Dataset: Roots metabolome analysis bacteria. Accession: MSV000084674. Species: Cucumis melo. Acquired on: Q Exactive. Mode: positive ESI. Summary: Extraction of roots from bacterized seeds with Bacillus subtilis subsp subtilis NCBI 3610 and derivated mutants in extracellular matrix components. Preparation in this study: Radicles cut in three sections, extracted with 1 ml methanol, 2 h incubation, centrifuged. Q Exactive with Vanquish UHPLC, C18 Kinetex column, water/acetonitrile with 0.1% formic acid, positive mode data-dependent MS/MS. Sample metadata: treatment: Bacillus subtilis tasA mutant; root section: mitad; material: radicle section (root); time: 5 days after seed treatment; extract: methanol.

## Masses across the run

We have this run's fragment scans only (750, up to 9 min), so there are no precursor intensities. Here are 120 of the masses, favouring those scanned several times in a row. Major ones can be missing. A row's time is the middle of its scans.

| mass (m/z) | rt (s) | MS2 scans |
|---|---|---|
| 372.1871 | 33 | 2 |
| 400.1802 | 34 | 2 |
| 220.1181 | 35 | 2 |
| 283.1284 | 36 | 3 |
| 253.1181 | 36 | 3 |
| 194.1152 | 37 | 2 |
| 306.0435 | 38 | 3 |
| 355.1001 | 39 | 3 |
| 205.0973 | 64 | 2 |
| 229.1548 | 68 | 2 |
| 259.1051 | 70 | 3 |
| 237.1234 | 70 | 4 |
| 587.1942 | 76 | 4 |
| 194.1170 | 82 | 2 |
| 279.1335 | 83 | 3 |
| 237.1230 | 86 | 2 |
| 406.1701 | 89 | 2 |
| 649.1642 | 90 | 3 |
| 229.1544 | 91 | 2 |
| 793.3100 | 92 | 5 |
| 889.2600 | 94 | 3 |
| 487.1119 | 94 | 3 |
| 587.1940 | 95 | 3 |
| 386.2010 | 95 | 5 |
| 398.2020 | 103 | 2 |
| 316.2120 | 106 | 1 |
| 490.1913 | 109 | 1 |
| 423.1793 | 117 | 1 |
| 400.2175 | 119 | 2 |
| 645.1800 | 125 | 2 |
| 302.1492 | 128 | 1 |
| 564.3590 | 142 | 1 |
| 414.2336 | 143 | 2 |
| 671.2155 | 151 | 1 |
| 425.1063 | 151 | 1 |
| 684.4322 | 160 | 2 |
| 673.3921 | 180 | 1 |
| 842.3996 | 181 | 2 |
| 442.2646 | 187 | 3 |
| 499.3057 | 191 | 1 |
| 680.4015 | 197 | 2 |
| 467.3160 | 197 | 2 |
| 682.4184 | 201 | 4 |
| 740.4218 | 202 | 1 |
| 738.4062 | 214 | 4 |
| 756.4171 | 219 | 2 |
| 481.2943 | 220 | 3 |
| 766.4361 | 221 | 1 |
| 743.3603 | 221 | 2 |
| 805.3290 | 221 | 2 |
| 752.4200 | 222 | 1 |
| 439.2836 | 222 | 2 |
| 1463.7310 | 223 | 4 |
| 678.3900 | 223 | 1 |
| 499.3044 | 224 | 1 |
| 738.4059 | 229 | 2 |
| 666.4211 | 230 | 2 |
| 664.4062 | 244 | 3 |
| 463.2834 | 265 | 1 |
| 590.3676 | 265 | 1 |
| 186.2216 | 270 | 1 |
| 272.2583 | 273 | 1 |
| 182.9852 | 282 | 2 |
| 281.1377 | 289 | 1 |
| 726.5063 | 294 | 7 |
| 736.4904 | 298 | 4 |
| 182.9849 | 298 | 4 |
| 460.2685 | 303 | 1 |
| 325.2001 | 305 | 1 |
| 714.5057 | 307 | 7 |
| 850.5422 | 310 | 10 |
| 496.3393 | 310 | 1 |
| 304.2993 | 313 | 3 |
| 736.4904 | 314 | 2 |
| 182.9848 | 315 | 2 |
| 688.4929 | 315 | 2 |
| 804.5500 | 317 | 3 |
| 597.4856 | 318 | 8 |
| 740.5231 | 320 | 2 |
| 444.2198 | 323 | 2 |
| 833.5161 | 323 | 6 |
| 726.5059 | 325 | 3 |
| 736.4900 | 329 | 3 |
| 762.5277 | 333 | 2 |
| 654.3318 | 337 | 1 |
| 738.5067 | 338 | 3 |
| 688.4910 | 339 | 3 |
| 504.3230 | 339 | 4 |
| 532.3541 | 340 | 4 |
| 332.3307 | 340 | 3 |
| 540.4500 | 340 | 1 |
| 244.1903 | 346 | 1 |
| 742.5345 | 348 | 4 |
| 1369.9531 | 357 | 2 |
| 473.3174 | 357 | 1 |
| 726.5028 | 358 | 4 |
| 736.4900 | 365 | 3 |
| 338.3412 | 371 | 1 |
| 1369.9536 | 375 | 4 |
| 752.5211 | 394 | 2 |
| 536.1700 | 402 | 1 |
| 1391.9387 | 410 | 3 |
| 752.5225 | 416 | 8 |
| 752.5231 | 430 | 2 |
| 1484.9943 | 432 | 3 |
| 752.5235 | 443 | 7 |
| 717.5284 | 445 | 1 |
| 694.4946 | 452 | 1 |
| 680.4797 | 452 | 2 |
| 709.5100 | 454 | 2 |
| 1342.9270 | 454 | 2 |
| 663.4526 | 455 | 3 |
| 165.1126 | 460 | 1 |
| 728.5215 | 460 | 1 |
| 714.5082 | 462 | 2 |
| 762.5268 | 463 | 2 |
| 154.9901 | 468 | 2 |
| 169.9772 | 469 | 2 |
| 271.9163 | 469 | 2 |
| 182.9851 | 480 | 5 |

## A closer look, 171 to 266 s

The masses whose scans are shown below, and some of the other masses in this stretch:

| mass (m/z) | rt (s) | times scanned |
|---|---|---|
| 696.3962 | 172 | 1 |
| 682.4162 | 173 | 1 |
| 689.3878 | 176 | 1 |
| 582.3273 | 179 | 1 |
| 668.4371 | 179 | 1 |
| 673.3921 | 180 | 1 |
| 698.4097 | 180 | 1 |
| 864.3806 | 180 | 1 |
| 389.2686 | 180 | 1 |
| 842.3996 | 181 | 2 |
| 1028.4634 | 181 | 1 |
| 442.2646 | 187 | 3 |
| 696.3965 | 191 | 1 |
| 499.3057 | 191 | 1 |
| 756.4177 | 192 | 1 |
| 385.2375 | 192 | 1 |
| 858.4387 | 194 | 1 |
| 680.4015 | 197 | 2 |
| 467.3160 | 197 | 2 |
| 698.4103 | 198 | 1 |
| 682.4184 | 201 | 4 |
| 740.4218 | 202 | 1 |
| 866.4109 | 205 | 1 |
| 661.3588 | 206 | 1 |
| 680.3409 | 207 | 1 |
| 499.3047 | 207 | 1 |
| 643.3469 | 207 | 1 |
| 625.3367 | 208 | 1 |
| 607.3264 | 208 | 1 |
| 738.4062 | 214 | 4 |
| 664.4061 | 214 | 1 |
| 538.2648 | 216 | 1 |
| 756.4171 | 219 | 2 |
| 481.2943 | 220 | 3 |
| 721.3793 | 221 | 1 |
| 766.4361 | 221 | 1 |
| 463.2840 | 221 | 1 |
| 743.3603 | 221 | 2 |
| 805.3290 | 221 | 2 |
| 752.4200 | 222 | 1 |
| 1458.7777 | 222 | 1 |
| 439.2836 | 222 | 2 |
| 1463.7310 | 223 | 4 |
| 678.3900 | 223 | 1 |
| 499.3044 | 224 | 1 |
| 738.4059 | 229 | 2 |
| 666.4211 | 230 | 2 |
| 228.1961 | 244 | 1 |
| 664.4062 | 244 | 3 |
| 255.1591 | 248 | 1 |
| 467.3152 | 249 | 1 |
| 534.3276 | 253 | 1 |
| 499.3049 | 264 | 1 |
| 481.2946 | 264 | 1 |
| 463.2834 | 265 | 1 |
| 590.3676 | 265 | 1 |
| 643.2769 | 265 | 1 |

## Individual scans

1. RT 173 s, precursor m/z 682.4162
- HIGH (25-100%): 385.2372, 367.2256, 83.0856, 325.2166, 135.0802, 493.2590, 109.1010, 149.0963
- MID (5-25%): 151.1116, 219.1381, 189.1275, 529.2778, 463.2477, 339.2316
C36H60NO11+; most likely C36H56O11 as [M+NH4]+. No structure assigned. Likely class: Steroids and steroid derivatives.
Assigned peaks: 385.2372 C24H33O4+ | 367.2256 C24H31O3+ | 339.2316 C23H31O2+ | 325.2166 C22H29O2+ | 219.1381 C14H19O2+ | 189.1275 C13H17O+ | 151.1116 C10H15O+ | 149.0963 C10H13O+ | 135.0802 C9H11O+ | 109.1010 C8H13+ | 83.0856 C6H11+

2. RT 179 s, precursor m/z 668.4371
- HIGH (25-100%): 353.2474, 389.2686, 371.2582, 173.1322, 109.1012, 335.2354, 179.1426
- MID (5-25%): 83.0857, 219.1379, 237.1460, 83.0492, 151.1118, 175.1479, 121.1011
C36H62NO10+; most likely C36H58O10 as [M+NH4]+. No structure assigned. Likely class: Steroids and steroid derivatives.
Assigned peaks: 389.2686 C24H37O4+ | 371.2582 C24H35O3+ | 353.2474 C24H33O2+ | 335.2354 C24H31O+ | 219.1379 C14H19O2+ | 179.1426 C12H19O+ | 175.1479 C13H19+ | 173.1322 C13H17+ | 151.1118 C10H15O+ | 121.1011 C9H13+ | 109.1012 C8H13+ | 83.0857 C6H11+ | 83.0492 C5H7O+

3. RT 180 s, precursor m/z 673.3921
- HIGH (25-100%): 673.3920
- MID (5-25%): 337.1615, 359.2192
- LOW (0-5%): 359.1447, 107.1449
Elutes with scan 2, and the two masses fit one molecule, C36H58O10, as [M+NH4]+ there and [M+Na]+ here. That would make the ion C36H58NaO10+.
Assigned peaks: 673.3920 C36H58NaO10+ (precursor) | 359.2192 C20H32NaO4+ | 359.1447 C18H24NaO6+ | 337.1615 C16H26NaO6+

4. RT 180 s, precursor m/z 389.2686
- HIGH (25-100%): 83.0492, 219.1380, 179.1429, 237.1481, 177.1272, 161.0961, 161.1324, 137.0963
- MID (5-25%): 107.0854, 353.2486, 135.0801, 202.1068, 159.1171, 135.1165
Ion formula C24H37O4+; adduct and structure open.
Assigned peaks: 353.2486 C24H33O2+ | 237.1481 C14H21O3+ | 219.1380 C14H19O2+ | 179.1429 C12H19O+ | 177.1272 C12H17O+ | 161.1324 C12H17+ | 161.0961 C11H13O+ | 159.1171 C12H15+ | 137.0963 C9H13O+ | 135.1165 C10H15+ | 135.0801 C9H11O+ | 107.0854 C8H11+ | 83.0492 C5H7O+

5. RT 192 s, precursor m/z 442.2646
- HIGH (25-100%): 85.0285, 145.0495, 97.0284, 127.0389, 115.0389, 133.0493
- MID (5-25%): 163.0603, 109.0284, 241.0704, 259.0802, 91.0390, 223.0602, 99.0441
[M+NH4]+, C19H36O10, CCCCCCCCOC1OC(COC2OCC(O)C(O)C2O)C(O)C(O)C1O, 2-octoxy-6-[[(2S,3R,4S,5R)-3,4,5-trihydroxyoxan-2-yl]oxymethyl]oxane-3,4,5-triol [level 2] A positional isomer or stereoisomer could give the same spectrum. Compound class: Lipids and lipid-like molecules > Fatty Acyls.
Assigned peaks: 241.0704 C11H13O6+ | 223.0602 C11H11O5+ | 163.0603 C6H11O5+ | 145.0495 C6H9O4+ | 133.0493 C5H9O4+ | 127.0389 C6H7O3+ | 115.0389 C5H7O3+ | 109.0284 C6H5O2+ | 99.0441 C5H7O2+ | 97.0284 C5H5O2+ | 91.0390 C3H7O3+ | 85.0285 C4H5O2+

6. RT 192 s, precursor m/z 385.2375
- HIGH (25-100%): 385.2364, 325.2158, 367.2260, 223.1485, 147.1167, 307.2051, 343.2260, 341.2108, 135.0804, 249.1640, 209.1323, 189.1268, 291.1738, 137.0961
Ion formula C24H33O4+; adduct and structure open. Likely class: Steroids and steroid derivatives. May be an in-source fragment.
Assigned peaks: 385.2364 C24H33O4+ (precursor) | 367.2260 C24H31O3+ | 343.2260 C22H31O3+ | 341.2108 C22H29O3+ | 325.2158 C22H29O2+ | 307.2051 C22H27O+ | 291.1738 C21H23O+ | 249.1640 C19H21+ | 223.1485 C17H19+ | 209.1323 C16H17+ | 189.1268 C13H17O+ | 147.1167 C11H15+ | 137.0961 C9H13O+ | 135.0804 C9H11O+

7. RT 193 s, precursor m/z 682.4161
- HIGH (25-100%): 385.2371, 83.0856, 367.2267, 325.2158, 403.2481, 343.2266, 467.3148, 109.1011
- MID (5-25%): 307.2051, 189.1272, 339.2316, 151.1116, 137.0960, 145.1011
C36H60NO11+; most likely C36H56O11 as [M+NH4]+. No structure assigned. Likely class: Steroids and steroid derivatives.
Assigned peaks: 403.2481 C24H35O5+ | 385.2371 C24H33O4+ | 367.2267 C24H31O3+ | 343.2266 C22H31O3+ | 339.2316 C23H31O2+ | 325.2158 C22H29O2+ | 307.2051 C22H27O+ | 189.1272 C13H17O+ | 151.1116 C10H15O+ | 145.1011 C11H13+ | 137.0960 C9H13O+ | 109.1011 C8H13+ | 83.0856 C6H11+

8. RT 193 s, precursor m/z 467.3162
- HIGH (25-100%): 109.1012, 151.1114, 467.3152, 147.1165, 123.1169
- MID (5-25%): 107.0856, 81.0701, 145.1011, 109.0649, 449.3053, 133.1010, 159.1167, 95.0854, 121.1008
Ion formula C30H43O4+; adduct and structure open. May be an in-source fragment.
Assigned peaks: 467.3152 C30H43O4+ (precursor) | 449.3053 C30H41O3+ | 159.1167 C12H15+ | 151.1114 C10H15O+ | 147.1165 C11H15+ | 145.1011 C11H13+ | 133.1010 C10H13+ | 123.1169 C9H15+ | 121.1008 C9H13+ | 109.1012 C8H13+ | 109.0649 C7H9O+ | 107.0856 C8H11+ | 95.0854 C7H11+ | 81.0701 C6H9+

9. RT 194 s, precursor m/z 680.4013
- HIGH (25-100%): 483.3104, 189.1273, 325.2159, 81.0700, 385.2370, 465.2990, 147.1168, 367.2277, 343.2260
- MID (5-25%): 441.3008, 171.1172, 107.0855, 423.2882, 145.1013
C36H58NO11+; most likely C36H54O11 as [M+NH4]+. No structure assigned. Likely class: Steroids and steroid derivatives.
Assigned peaks: 483.3104 C30H43O5+ | 441.3008 C28H41O4+ | 423.2882 C28H39O3+ | 385.2370 C24H33O4+ | 367.2277 C24H31O3+ | 343.2260 C22H31O3+ | 325.2159 C22H29O2+ | 189.1273 C13H17O+ | 171.1172 C13H15+ | 147.1168 C11H15+ | 145.1013 C11H13+ | 107.0855 C8H11+ | 81.0700 C6H9+

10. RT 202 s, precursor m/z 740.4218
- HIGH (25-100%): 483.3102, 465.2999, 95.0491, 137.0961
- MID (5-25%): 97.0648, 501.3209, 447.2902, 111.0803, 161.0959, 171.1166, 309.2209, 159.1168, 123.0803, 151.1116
C38H62NO13+; most likely C38H58O13 as [M+NH4]+. No structure assigned. Likely class: Steroids and steroid derivatives.
Candidates for C38H58O13 [M+NH4]+, with the chance of each: CC(=O)OC(C)(C)C=CC(=O)C(C)(O)C1C(O)CC2(C)C3CC=C4C(CC(OC5OC(CO)C(O)C(O)C5O)C(O)C4(C)C)C3(C)C(=O)CC12C 20% | other 80%
Assigned peaks: 501.3209 C30H45O6+ | 483.3102 C30H43O5+ | 309.2209 C22H29O+ | 171.1166 C13H15+ | 161.0959 C11H13O+ | 159.1168 C12H15+ | 151.1116 C10H15O+ | 137.0961 C9H13O+ | 123.0803 C8H11O+ | 111.0803 C7H11O+ | 97.0648 C6H9O+ | 95.0491 C6H7O+

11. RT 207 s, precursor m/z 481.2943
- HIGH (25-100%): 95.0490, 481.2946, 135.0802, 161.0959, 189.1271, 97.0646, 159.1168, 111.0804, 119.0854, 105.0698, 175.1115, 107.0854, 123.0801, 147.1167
Ion formula C30H41O5+; adduct and structure open. Likely class: Steroids and steroid derivatives.
Assigned peaks: 481.2946 C30H41O5+ (precursor) | 189.1271 C13H17O+ | 175.1115 C12H15O+ | 161.0959 C11H13O+ | 159.1168 C12H15+ | 147.1167 C11H15+ | 135.0802 C9H11O+ | 123.0801 C8H11O+ | 119.0854 C9H11+ | 111.0804 C7H11O+ | 107.0854 C8H11+ | 105.0698 C8H9+ | 97.0646 C6H9O+ | 95.0490 C6H7O+

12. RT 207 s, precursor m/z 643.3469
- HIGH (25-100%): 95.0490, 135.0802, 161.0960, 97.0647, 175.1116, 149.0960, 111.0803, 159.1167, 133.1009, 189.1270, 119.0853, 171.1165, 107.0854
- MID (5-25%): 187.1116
Ion formula C36H51O10+; adduct and structure open. Likely class: Steroids and steroid derivatives.
Assigned peaks: 189.1270 C13H17O+ | 187.1116 C13H15O+ | 175.1116 C12H15O+ | 171.1165 C13H15+ | 161.0960 C11H13O+ | 159.1167 C12H15+ | 149.0960 C10H13O+ | 135.0802 C9H11O+ | 133.1009 C10H13+ | 119.0853 C9H11+ | 111.0803 C7H11O+ | 107.0854 C8H11+ | 97.0647 C6H9O+ | 95.0490 C6H7O+

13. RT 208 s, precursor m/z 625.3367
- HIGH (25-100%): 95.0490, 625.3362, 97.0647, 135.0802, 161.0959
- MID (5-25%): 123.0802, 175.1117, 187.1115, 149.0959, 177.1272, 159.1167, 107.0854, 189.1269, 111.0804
Ion formula C36H49O9+; adduct and structure open.
Assigned peaks: 625.3362 C36H49O9+ (precursor) | 189.1269 C13H17O+ | 187.1115 C13H15O+ | 177.1272 C12H17O+ | 175.1117 C12H15O+ | 161.0959 C11H13O+ | 159.1167 C12H15+ | 149.0959 C10H13O+ | 135.0802 C9H11O+ | 123.0802 C8H11O+ | 111.0804 C7H11O+ | 107.0854 C8H11+ | 97.0647 C6H9O+ | 95.0490 C6H7O+

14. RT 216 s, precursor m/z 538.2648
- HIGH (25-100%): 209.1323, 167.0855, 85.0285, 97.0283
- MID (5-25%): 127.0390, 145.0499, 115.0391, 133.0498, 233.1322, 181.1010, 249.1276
C27H40NO10+; most likely C27H36O10 as [M+NH4]+. No structure assigned.
Assigned peaks: 249.1276 C18H17O+ | 233.1322 C18H17+ | 209.1323 C16H17+ | 181.1010 C14H13+ | 167.0855 C13H11+ | 145.0499 C6H9O4+ | 133.0498 C5H9O4+ | 127.0390 C6H7O3+ | 115.0391 C5H7O3+ | 97.0283 C5H5O2+ | 85.0285 C4H5O2+

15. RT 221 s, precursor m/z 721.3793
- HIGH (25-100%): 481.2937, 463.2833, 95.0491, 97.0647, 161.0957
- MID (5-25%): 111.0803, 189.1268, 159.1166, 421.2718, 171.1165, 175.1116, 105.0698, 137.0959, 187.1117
Neutral formula C38H56O13 ([M+H]+); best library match Cucurbitacin B 2-O-beta-D-glucoside, SMILES C(=CC(C)(C)OC(C)=O)C(=O)C(C)(O)C1C(O)CC2(C)C3CC=C4C(CC(OC5OC(CO)C(O)C(O)C5O)C(=O)C4(C)C)C3(C)C(=O)CC12C. Isomers are not excluded. Belongs to Steroids and steroid derivatives.
Assigned peaks: 481.2937 C30H41O5+ | 463.2833 C30H39O4+ | 421.2718 C28H37O3+ | 189.1268 C13H17O+ | 187.1117 C13H15O+ | 175.1116 C12H15O+ | 171.1165 C13H15+ | 161.0957 C11H13O+ | 159.1166 C12H15+ | 137.0959 C9H13O+ | 111.0803 C7H11O+ | 105.0698 C8H9+ | 97.0647 C6H9O+ | 95.0491 C6H7O+

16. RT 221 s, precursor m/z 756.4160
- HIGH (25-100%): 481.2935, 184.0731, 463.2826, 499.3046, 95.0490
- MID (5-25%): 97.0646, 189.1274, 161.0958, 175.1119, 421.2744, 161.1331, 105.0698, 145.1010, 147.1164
Formula only (level 4): ion C38H62NO14+; adduct uncertain.
Assigned peaks: 499.3046 C30H43O6+ | 189.1274 C13H17O+ | 175.1119 C12H15O+ | 161.1331 C12H17+ | 161.0958 C11H13O+ | 147.1164 C11H15+ | 145.1010 C11H13+ | 105.0698 C8H9+ | 97.0646 C6H9O+ | 95.0490 C6H7O+

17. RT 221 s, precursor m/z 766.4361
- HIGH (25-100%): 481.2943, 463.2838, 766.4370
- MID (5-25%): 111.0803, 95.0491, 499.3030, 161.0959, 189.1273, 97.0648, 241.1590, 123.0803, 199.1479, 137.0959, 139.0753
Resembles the [M+NH4]+ spectrum of Cucurbitacin B 2-O-beta-D-glucoside (CC(=O)OC(C)(C)C=CC(=O)C(C)(O)C1C(O)CC2(C)C3CC=C4C(CC(OC5OC(CO)C(O)C(O)C5O)C(=O)C4(C)C)C3(C)C(=O)CC12C, m/z 738.4059); the precursor differs by +C2H4. So [M+NH4]+ of C40H60O13. Treat the relationship as a lead only.
Assigned peaks: 766.4370 C40H64NO13+ (precursor) | 499.3030 C30H43O6+ | 481.2943 C30H41O5+ | 241.1590 C17H21O+ | 199.1479 C15H19+ | 189.1273 C13H17O+ | 161.0959 C11H13O+ | 139.0753 C8H11O2+ | 137.0959 C9H13O+ | 123.0803 C8H11O+ | 111.0803 C7H11O+ | 97.0648 C6H9O+ | 95.0491 C6H7O+

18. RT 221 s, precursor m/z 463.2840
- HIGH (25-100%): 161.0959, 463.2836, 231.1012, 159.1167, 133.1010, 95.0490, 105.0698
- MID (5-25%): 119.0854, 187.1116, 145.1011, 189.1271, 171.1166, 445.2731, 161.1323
Ion formula C30H39O4+; adduct and structure open.
Assigned peaks: 463.2836 C30H39O4+ (precursor) | 445.2731 C30H37O3+ | 231.1012 C14H15O3+ | 189.1271 C13H17O+ | 187.1116 C13H15O+ | 171.1166 C13H15+ | 161.1323 C12H17+ | 161.0959 C11H13O+ | 159.1167 C12H15+ | 145.1011 C11H13+ | 133.1010 C10H13+ | 119.0854 C9H11+ | 105.0698 C8H9+ | 95.0490 C6H7O+

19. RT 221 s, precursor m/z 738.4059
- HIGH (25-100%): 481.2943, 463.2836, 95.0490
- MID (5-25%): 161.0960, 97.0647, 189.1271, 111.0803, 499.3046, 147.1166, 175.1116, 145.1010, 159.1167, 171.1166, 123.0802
Level 2: Cucurbitacin B 2-O-beta-D-glucoside | C38H56O13 | [M+NH4]+ | CC(=O)OC(C)(C)C=CC(=O)C(C)(O)C1C(O)CC2(C)C3CC=C4C(CC(OC5OC(CO)C(O)C(O)C5O)C(=O)C4(C)C)C3(C)C(=O)CC12C Isomers are not excluded. Compound class: Lipids and lipid-like molecules / Steroids and steroid derivatives.
Assigned peaks: 481.2943 C30H41O5+ | 189.1271 C13H17O+ | 175.1116 C12H15O+ | 171.1166 C13H15+ | 161.0960 C11H13O+ | 159.1167 C12H15+ | 147.1166 C11H15+ | 145.1010 C11H13+ | 123.0802 C8H11O+ | 111.0803 C7H11O+ | 97.0647 C6H9O+ | 95.0490 C6H7O+

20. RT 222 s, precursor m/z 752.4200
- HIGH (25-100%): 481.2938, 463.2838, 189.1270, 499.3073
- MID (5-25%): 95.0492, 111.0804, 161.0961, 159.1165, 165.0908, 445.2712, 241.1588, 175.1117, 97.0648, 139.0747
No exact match. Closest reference: Cucurbitacin B 2-O-beta-D-glucoside, CC(=O)OC(C)(C)C=CC(=O)C(C)(O)C1C(O)CC2(C)C3CC=C4C(CC(OC5OC(CO)C(O)C(O)C5O)C(=O)C4(C)C)C3(C)C(=O)CC12C ([M+NH4]+ 738.4059), shifted by +14.0157 (+CH2). Likely C39H58O13, observed as [M+NH4]+. The link is tentative.
Assigned peaks: 499.3073 C30H43O6+ | 481.2938 C30H41O5+ | 241.1588 C17H21O+ | 189.1270 C13H17O+ | 175.1117 C12H15O+ | 161.0961 C11H13O+ | 159.1165 C12H15+ | 139.0747 C8H11O2+ | 111.0804 C7H11O+ | 97.0648 C6H9O+ | 95.0492 C6H7O+

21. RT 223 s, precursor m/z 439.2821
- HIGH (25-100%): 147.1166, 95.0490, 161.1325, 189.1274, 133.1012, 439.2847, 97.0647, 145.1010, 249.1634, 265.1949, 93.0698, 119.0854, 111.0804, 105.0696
Ion formula C28H39O4+; adduct and structure open. Likely class: Steroids and steroid derivatives.
Assigned peaks: 439.2847 C28H39O4+ (precursor) | 265.1949 C20H25+ | 249.1634 C19H21+ | 189.1274 C13H17O+ | 161.1325 C12H17+ | 147.1166 C11H15+ | 145.1010 C11H13+ | 133.1012 C10H13+ | 119.0854 C9H11+ | 111.0804 C7H11O+ | 105.0696 C8H9+ | 97.0647 C6H9O+ | 95.0490 C6H7O+ | 93.0698 C7H9+

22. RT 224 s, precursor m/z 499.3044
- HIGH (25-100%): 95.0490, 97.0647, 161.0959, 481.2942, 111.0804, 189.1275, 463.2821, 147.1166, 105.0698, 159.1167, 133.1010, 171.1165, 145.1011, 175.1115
Ion formula C30H43O6+; adduct and structure open. Likely class: Steroids and steroid derivatives.
Assigned peaks: 481.2942 C30H41O5+ | 463.2821 C30H39O4+ | 189.1275 C13H17O+ | 175.1115 C12H15O+ | 171.1165 C13H15+ | 161.0959 C11H13O+ | 159.1167 C12H15+ | 147.1166 C11H15+ | 145.1011 C11H13+ | 133.1010 C10H13+ | 111.0804 C7H11O+ | 105.0698 C8H9+ | 97.0647 C6H9O+ | 95.0490 C6H7O+

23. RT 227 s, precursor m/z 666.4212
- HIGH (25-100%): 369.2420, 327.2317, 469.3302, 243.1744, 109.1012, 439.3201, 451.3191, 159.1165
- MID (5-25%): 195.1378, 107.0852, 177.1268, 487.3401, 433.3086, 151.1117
C36H60NO10+; most likely C36H56O10 as [M+NH4]+. No structure assigned.
Assigned peaks: 487.3401 C30H47O5+ | 469.3302 C30H45O4+ | 439.3201 C29H43O3+ | 369.2420 C24H33O3+ | 327.2317 C22H31O2+ | 243.1744 C17H23O+ | 195.1378 C12H19O2+ | 177.1268 C12H17O+ | 159.1165 C12H15+ | 151.1117 C10H15O+ | 109.1012 C8H13+ | 107.0852 C8H11+

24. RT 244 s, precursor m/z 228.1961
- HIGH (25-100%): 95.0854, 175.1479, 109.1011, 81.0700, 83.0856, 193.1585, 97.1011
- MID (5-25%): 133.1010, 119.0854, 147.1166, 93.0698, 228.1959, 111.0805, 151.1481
Ion formula C13H26NO2+; adduct and structure open. Likely class: Fatty Acyls.
Assigned peaks: 228.1959 C13H26NO2+ (precursor) | 193.1585 C13H21O+ | 175.1479 C13H19+ | 151.1481 C11H19+ | 147.1166 C11H15+ | 133.1010 C10H13+ | 119.0854 C9H11+ | 111.0805 C7H11O+ | 109.1011 C8H13+ | 97.1011 C7H13+ | 95.0854 C7H11+ | 93.0698 C7H9+ | 83.0856 C6H11+ | 81.0700 C6H9+

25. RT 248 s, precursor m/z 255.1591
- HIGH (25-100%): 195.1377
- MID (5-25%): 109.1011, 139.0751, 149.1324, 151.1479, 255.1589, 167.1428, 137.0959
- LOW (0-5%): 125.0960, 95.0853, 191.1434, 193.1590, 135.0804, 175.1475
Ion formula C14H23O4+; adduct and structure open.
Assigned peaks: 255.1589 C14H23O4+ (precursor) | 195.1377 C12H19O2+ | 167.1428 C11H19O+ | 151.1479 C11H19+ | 149.1324 C11H17+ | 139.0751 C8H11O2+ | 137.0959 C9H13O+ | 125.0960 C8H13O+ | 109.1011 C8H13+ | 95.0853 C7H11+

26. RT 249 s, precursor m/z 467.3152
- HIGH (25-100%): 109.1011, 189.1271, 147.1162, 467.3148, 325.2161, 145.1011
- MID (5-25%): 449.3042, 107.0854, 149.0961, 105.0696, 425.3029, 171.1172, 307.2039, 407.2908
Ion formula C30H43O4+; adduct and structure open. Likely class: Steroids and steroid derivatives.
Assigned peaks: 467.3148 C30H43O4+ (precursor) | 449.3042 C30H41O3+ | 425.3029 C28H41O3+ | 325.2161 C22H29O2+ | 307.2039 C22H27O+ | 189.1271 C13H17O+ | 171.1172 C13H15+ | 149.0961 C10H13O+ | 147.1162 C11H15+ | 145.1011 C11H13+ | 109.1011 C8H13+ | 107.0854 C8H11+ | 105.0696 C8H9+

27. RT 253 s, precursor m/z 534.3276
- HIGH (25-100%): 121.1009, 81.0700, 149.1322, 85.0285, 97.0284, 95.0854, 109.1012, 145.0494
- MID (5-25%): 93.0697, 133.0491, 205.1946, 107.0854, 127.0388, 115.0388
C26H48NO10+; most likely C26H44O10 as [M+NH4]+. No structure assigned. Likely class: Prenol lipids.
Candidates for C26H44O10 [M+NH4]+, with the chance of each: CC1CCC(C(C)(C)OC2OC(COC3OCC(O)C(O)C3O)C(O)C(O)C2O)CC2=C1CCC2C 8% | C=CC(C)(CCC=C(C)CCC=C(C)C)OC1OC(COC2OCC(O)C(O)C2O)C(O)C(O)C1O (in silico) 4% | other 88%
Assigned peaks: 205.1946 C15H25+ | 149.1322 C11H17+ | 145.0494 C6H9O4+ | 133.0491 C5H9O4+ | 127.0388 C6H7O3+ | 121.1009 C9H13+ | 115.0388 C5H7O3+ | 109.1012 C8H13+ | 107.0854 C8H11+ | 97.0284 C5H5O2+ | 95.0854 C7H11+ | 93.0697 C7H9+ | 85.0285 C4H5O2+ | 81.0700 C6H9+

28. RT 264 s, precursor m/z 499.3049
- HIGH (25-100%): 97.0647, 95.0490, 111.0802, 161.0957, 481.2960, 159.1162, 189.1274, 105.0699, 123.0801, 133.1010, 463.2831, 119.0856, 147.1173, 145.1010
Ion formula C30H43O6+; adduct and structure open. Likely class: Steroids and steroid derivatives.
Assigned peaks: 481.2960 C30H41O5+ | 463.2831 C30H39O4+ | 189.1274 C13H17O+ | 161.0957 C11H13O+ | 159.1162 C12H15+ | 147.1173 C11H15+ | 145.1010 C11H13+ | 133.1010 C10H13+ | 123.0801 C8H11O+ | 119.0856 C9H11+ | 111.0802 C7H11O+ | 105.0699 C8H9+ | 97.0647 C6H9O+ | 95.0490 C6H7O+

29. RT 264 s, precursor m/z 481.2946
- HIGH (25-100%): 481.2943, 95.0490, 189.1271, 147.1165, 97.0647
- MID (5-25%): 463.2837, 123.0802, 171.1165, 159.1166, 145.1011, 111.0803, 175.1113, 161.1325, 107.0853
Ion formula C30H41O5+; adduct and structure open. Likely class: Steroids and steroid derivatives.
Assigned peaks: 481.2943 C30H41O5+ (precursor) | 463.2837 C30H39O4+ | 189.1271 C13H17O+ | 175.1113 C12H15O+ | 171.1165 C13H15+ | 161.1325 C12H17+ | 159.1166 C12H15+ | 147.1165 C11H15+ | 145.1011 C11H13+ | 123.0802 C8H11O+ | 111.0803 C7H11O+ | 107.0853 C8H11+ | 97.0647 C6H9O+ | 95.0490 C6H7O+

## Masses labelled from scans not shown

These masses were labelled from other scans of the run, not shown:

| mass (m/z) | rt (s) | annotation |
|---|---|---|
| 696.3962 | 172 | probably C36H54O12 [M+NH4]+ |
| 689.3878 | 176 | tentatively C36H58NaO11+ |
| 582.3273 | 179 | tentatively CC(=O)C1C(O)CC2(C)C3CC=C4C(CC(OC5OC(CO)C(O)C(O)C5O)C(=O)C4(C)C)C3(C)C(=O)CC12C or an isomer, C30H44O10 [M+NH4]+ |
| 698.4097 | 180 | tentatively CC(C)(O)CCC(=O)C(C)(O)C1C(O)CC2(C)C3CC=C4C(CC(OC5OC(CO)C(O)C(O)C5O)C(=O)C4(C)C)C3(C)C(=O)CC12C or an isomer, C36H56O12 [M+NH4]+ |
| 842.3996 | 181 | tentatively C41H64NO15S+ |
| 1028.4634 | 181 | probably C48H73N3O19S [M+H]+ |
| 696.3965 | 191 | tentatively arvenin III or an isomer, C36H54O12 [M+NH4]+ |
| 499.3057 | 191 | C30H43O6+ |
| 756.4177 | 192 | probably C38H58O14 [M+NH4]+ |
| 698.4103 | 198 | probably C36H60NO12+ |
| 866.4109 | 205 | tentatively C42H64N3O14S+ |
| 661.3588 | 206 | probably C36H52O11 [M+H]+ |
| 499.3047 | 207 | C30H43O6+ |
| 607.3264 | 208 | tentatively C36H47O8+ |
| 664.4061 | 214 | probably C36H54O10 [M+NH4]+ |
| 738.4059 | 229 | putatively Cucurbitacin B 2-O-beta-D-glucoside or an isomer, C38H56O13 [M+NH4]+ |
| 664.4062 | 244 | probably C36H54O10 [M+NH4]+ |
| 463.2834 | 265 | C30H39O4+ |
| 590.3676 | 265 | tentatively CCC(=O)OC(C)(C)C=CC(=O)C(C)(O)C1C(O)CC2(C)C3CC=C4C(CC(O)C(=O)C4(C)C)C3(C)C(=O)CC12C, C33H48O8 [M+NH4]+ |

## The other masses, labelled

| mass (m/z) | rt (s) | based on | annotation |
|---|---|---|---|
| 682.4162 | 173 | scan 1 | probably C36H56O11 [M+NH4]+ |
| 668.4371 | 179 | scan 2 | probably C36H58O10 [M+NH4]+ |
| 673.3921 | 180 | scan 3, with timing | probably [M+Na]+ of the molecule that gives 668.4371 (C36H58O10) |
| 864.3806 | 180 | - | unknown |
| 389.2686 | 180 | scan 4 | C24H37O4+ |
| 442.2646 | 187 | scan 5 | putatively 2-octoxy-6-[[(2S,3R,4S,5R)-3,4,5-trihydroxyoxan-2-yl]oxymethyl]oxane-3,4,5-triol or an isomer, C19H36O10 [M+NH4]+ |
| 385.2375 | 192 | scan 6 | C24H33O4+ |
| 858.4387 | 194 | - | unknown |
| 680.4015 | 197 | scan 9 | probably C36H54O11 [M+NH4]+ |
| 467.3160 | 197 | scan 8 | C30H43O4+ |
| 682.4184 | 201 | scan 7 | probably C36H56O11 [M+NH4]+ |
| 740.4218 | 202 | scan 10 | probably C38H58O13 [M+NH4]+ |
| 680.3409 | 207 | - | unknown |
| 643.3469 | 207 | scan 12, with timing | probably [M+H-H2O]+ of the molecule that gives 661.3588 (C36H52O11) |
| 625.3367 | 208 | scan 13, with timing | probably [M+H-2H2O]+ of the molecule that gives 661.3588 (C36H52O11) |
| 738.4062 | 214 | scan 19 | putatively Cucurbitacin B 2-O-beta-D-glucoside or an isomer, C38H56O13 [M+NH4]+ |
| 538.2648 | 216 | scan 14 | probably C27H36O10 [M+NH4]+ |
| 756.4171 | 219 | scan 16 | C38H62NO14+ |
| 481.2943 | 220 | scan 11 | C30H41O5+ |
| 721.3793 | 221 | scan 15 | putatively Cucurbitacin B 2-O-beta-D-glucoside or an isomer, C38H56O13 [M+H]+ |
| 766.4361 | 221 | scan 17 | probably C40H60O13 [M+NH4]+ |
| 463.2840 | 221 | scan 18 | C30H39O4+ |
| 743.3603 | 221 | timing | probably [M+Na]+ of the molecule that gives 721.3793 (putatively Cucurbitacin B 2-O-beta-D-glucoside or an isomer) |
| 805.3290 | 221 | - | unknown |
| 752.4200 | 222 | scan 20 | probably C39H58O13 [M+NH4]+ |
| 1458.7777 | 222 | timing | probably [2M+NH4]+ of the molecule that gives 721.3793 (putatively Cucurbitacin B 2-O-beta-D-glucoside or an isomer) |
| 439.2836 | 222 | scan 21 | C28H39O4+ |
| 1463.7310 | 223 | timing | probably [2M+Na]+ of the molecule that gives 721.3793 (putatively Cucurbitacin B 2-O-beta-D-glucoside or an isomer) |
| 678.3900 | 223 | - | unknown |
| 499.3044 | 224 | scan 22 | C30H43O6+ |
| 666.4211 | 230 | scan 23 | probably C36H56O10 [M+NH4]+ |
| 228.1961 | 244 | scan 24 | C13H26NO2+ |
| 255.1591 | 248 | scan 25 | C14H23O4+ |
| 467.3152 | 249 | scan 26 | C30H43O4+ |
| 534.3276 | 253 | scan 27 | probably C26H44O10 [M+NH4]+ |
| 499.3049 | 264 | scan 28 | C30H43O6+ |
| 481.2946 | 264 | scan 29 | C30H41O5+ |
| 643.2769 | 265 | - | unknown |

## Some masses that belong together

- At 179 s, 2 masses probably come from one molecule, C36H58O10: 668.4371 [M+NH4]+ and 673.3921 [M+Na]+.
- At 206 s, 3 masses probably come from one molecule, C36H52O11: 661.3588 [M+H]+, 643.3469 [M+H-H2O]+ and 625.3367 [M+H-2H2O]+.
- At 221 s, 4 masses probably come from one molecule, putatively Cucurbitacin B 2-O-beta-D-glucoside or an isomer (C38H56O13): 721.3793 [M+H]+, 743.3603 [M+Na]+, 1463.7310 [2M+Na]+ and 1458.7777 [2M+NH4]+.